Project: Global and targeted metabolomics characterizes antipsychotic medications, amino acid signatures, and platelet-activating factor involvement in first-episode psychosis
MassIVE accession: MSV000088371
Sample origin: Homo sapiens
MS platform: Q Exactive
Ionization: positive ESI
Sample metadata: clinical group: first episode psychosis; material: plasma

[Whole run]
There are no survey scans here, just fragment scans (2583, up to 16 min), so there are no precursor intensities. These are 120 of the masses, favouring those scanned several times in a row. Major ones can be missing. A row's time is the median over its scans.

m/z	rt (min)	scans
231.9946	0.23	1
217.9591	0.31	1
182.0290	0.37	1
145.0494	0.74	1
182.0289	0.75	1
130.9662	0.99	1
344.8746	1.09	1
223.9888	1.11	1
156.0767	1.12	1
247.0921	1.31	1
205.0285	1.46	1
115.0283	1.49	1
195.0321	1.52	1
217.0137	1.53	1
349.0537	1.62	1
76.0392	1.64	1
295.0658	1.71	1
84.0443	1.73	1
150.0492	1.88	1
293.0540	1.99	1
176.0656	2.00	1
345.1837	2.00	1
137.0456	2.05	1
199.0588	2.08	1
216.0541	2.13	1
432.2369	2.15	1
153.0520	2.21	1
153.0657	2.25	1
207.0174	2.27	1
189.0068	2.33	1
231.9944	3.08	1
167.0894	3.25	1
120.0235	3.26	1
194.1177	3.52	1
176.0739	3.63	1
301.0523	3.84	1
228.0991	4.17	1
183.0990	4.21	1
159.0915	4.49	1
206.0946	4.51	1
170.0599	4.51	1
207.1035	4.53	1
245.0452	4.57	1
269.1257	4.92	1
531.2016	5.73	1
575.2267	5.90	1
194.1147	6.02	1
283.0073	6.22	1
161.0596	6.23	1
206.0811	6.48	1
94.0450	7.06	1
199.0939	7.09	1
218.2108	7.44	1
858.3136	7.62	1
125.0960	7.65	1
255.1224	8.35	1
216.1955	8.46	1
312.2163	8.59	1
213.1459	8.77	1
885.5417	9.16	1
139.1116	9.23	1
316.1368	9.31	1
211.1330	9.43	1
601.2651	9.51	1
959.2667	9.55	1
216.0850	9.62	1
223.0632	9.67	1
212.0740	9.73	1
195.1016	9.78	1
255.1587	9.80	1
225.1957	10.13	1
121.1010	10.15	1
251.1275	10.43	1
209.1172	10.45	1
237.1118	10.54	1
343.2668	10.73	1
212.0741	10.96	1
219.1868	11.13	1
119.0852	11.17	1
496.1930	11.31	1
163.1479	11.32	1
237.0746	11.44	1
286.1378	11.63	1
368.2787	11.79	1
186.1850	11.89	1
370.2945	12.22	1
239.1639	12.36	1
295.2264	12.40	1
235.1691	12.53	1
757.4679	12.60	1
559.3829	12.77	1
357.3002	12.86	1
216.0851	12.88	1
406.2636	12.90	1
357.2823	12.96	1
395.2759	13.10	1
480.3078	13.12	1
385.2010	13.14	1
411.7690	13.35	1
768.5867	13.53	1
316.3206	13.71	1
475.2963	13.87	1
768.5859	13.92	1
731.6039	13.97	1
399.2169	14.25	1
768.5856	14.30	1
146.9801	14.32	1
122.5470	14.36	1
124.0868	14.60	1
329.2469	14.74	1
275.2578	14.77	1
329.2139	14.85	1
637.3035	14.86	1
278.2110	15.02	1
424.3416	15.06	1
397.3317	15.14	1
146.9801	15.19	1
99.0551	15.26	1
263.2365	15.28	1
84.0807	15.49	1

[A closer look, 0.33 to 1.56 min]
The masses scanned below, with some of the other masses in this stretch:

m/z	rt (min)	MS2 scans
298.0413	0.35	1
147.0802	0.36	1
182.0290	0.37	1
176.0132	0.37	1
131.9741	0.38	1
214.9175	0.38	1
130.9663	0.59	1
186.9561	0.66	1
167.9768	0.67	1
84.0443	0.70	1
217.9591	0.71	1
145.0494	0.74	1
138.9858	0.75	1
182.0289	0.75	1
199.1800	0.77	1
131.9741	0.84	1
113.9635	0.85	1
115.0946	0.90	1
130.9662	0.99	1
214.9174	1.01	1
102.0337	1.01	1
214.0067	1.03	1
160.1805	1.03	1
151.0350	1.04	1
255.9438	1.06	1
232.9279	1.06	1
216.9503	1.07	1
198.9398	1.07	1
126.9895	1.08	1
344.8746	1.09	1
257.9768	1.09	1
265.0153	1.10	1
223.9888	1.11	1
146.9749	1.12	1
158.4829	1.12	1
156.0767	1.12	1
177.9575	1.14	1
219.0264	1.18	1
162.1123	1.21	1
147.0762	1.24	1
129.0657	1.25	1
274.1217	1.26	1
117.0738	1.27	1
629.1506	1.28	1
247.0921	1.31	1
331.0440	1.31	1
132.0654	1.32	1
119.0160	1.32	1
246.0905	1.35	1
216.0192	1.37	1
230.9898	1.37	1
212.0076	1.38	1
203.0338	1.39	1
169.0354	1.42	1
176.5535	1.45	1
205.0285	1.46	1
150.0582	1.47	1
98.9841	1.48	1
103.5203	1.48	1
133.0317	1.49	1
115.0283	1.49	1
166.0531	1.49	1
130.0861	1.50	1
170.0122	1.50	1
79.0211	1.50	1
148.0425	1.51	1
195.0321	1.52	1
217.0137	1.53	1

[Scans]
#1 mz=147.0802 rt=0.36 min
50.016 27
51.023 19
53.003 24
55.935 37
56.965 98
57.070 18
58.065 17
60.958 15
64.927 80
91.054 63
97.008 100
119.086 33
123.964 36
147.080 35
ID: Best ion formula, uncertain: C10H11O+. Some main peaks are unassigned, so the spectrum may be mixed.

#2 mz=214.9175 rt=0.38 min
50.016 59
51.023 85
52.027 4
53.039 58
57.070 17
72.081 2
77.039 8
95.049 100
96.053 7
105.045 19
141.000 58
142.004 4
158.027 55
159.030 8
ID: No confident formula. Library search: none.

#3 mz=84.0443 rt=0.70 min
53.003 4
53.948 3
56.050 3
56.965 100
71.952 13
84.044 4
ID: Ion formula C4H6NO+; adduct and structure open. Another ion of the same compound would help confirm this. Some main peaks are unassigned, so the spectrum may be mixed.

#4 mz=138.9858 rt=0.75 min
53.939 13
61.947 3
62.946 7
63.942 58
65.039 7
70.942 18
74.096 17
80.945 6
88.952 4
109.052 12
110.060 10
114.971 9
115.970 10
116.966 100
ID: Likely inorganic or metal-containing ion.

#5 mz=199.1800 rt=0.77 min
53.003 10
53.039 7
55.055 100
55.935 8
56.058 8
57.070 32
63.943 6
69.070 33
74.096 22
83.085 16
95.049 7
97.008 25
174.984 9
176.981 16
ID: Likely formula C11H22N2O ([M+H]+, ion C11H23N2O+).
Annotated peaks: 95.049: C6H7O+ | 83.085: C6H11+ | 74.096: C4H12N+ | 69.070: C5H9+ | 57.070: C4H9+ | 55.055: C4H7+ | 53.039: C4H5+ | 53.003: C3HO+

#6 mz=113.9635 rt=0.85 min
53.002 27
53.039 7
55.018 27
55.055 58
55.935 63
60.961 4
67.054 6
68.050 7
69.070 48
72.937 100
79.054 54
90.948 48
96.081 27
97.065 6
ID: Probably not a sample metabolite as such: iron adduct ion, FeC2H4NO+.

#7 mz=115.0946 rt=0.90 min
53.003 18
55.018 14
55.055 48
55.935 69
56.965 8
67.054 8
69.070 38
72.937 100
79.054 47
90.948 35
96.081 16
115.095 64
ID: Ion formula C6H12NO+; adduct and structure open. What was isolated is the M+1 isotope of that ion.

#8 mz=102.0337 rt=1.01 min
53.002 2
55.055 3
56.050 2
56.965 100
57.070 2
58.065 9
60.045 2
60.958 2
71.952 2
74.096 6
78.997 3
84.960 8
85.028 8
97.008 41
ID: No confident formula. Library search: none.

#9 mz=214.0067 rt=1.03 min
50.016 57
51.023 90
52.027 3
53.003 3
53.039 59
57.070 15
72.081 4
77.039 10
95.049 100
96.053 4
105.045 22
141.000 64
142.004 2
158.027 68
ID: No confident formula. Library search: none.

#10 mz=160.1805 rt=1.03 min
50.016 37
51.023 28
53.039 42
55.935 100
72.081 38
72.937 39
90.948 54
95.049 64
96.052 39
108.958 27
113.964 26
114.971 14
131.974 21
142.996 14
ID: Best ion formula, uncertain: C8H22N3+. Some main peaks are unassigned, so the spectrum may be mixed.

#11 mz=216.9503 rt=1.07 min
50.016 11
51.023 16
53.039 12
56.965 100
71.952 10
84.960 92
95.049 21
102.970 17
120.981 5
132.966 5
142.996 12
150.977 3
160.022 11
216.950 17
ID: No confident formula. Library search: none.

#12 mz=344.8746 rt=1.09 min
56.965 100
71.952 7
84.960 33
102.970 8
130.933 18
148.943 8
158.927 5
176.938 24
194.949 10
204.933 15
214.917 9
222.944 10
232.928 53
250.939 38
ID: Likely inorganic or metal-containing ion.

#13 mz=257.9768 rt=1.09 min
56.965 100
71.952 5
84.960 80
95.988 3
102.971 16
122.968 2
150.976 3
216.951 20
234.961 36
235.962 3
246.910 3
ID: Likely inorganic or metal-containing ion.

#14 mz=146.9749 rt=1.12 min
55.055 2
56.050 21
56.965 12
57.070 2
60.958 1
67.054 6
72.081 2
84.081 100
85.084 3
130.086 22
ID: No confident formula. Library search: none.

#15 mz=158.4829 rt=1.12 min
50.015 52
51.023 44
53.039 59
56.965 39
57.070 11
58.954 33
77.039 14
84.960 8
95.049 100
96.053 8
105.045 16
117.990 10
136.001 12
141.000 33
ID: No confident formula. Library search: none.

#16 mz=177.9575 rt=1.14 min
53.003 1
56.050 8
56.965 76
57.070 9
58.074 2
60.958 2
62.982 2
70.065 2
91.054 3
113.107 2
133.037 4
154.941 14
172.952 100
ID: Likely inorganic or metal-containing ion.

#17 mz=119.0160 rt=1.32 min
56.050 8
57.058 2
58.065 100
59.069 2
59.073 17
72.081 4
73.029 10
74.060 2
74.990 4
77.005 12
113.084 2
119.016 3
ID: Best ion formula, uncertain: C4H7O2S+. Another ion of the same compound would help confirm this. Some main peaks are unassigned, so the spectrum may be mixed.

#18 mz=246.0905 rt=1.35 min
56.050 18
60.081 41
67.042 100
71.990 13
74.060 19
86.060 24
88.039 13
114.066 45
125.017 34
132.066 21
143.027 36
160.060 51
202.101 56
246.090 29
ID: Losses from the precursor: CO2 to 202.101. Small ions: 132.066 C5H10NO3+, 114.066 C4H8N3O+, 88.039 C3H6NO2+, 86.060 C4H8NO+, 74.060 C3H8NO+, 60.081 C3H10N+, 56.050 C3H6N+. No confident formula. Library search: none.

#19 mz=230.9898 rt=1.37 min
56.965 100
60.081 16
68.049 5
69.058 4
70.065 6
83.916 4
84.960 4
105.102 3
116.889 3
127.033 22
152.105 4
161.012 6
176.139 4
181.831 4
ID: No confident formula. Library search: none.

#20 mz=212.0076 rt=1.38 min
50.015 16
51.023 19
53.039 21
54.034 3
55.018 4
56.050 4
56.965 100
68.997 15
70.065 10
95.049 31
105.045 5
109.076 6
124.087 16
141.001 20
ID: No confident formula. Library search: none.

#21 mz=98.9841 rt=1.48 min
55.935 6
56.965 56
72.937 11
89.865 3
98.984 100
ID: Likely inorganic or metal-containing ion.

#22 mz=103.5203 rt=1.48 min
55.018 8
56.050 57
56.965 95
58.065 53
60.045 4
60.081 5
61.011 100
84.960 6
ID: No confident formula. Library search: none.

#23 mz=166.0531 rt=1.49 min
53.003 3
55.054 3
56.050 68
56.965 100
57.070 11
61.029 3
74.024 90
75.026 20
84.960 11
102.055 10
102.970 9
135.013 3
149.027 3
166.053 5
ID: Ion formula C5H12NO3S+; adduct and structure open. Class: Carboxylic acids and derivatives.
Annotated peaks: 166.053: C5H12NO3S+ (precursor) | 102.055: C4H8NO2+ (loss of CH4OS) | 74.024: C2H4NO2+ (loss of C3H8OS) | 57.070: C4H9+ | 56.050: C3H6N+

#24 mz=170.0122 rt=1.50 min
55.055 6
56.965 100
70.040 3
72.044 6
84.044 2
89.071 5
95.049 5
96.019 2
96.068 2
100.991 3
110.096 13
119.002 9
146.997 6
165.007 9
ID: Probably not a sample metabolite as such: calcium adduct ion, CaC5H8NO3+.

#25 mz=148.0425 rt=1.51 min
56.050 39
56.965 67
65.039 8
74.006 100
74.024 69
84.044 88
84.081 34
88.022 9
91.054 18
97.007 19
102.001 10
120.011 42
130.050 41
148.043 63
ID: Best ion formula, uncertain: C5H10NO2S+. Class: Carboxylic acids and derivatives.
Annotated peaks: 148.043: C5H10NO2S+ (precursor) | 120.011: C3H6NO2S+ (loss of C2H4) | 102.001: C3H4NOS+ (loss of C2H6O) | 88.022: C3H6NS+ (loss of C2H4O2) | 84.081: C5H10N+ (loss of O2S) | 84.044: C4H6NO+ (loss of CH4OS) | 74.024: C2H4NO2+ (loss of C3H6S) | 74.006: C2H4NS+ (loss of C3H6O2) | 65.039: C5H5+ | 56.050: C3H6N+ (loss of C2H4O2S)

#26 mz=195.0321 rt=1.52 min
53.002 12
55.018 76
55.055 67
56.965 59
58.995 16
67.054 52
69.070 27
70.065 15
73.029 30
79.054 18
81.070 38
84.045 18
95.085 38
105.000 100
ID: Small ions: 79.054 C6H7+, 73.029 C3H5O2+, 69.070 C5H9+, 67.054 C5H7+, 55.055 C4H7+, 55.018 C3H3O+. No confident formula. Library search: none.

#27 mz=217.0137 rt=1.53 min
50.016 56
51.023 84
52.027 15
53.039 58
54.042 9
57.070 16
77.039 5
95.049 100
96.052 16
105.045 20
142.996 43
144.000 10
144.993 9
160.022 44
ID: No confident formula. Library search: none.

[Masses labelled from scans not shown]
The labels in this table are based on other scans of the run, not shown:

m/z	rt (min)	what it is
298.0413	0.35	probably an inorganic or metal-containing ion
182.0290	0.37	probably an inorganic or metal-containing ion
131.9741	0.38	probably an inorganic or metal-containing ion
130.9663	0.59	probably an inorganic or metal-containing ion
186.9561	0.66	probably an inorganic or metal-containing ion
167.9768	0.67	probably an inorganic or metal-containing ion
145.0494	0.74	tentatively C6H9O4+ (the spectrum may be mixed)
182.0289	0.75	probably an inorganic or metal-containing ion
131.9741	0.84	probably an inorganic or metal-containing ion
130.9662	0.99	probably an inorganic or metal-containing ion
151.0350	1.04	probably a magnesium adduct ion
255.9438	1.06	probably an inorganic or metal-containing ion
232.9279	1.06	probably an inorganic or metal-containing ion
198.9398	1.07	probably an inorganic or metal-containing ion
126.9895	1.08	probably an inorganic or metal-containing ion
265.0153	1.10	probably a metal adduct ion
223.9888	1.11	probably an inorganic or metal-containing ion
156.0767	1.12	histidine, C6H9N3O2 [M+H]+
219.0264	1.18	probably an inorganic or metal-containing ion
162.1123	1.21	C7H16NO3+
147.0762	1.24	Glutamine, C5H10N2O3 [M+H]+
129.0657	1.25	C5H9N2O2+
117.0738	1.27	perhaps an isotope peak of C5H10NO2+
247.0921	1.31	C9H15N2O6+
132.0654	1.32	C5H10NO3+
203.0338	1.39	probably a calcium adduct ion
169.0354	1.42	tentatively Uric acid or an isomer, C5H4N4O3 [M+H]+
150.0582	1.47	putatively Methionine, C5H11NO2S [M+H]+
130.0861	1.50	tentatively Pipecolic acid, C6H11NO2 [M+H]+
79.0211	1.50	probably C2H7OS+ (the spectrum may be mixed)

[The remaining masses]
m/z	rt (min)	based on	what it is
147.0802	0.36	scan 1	tentatively C10H11O+ (the spectrum may be mixed)
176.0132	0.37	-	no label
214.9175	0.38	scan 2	no label
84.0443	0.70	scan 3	probably C4H6NO+ (the spectrum may be mixed)
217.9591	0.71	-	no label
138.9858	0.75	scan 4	probably an inorganic or metal-containing ion
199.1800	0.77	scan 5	probably C11H22N2O [M+H]+
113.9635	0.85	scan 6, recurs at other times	probably an iron adduct ion (perhaps background, or a peak's tail)
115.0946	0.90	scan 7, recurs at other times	perhaps an isotope peak of C6H12NO+ (perhaps background, or a peak's tail)
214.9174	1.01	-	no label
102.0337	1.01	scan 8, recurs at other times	no label (perhaps background, or a peak's tail)
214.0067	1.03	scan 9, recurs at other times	no label (perhaps background, or a peak's tail)
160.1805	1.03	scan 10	tentatively C8H22N3+ (the spectrum may be mixed)
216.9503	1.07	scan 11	no label
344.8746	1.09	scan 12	probably an inorganic or metal-containing ion
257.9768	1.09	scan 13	probably an inorganic or metal-containing ion
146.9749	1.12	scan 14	no label
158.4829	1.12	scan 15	no label
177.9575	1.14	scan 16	probably an inorganic or metal-containing ion
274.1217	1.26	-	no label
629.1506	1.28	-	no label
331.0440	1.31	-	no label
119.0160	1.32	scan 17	tentatively C4H7O2S+ (the spectrum may be mixed)
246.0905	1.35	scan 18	no label
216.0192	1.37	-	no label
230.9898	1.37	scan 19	no label
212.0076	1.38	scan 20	no label
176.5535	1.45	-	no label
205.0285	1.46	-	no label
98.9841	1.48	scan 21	probably an inorganic or metal-containing ion
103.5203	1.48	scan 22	no label
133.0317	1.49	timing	probably [M+H-NH3]+ of the molecule that gives 150.0582 (putatively Methionine)
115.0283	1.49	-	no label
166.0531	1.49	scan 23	C5H12NO3S+
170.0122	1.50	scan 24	probably a calcium adduct ion
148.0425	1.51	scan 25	tentatively C5H10NO2S+
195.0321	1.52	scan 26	no label
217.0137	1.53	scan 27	no label

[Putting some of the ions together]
- At 1.47 min, 2 masses probably come from one molecule, putatively Methionine (C5H11NO2S): 150.0582 [M+H]+ and 133.0317 [M+H-NH3]+.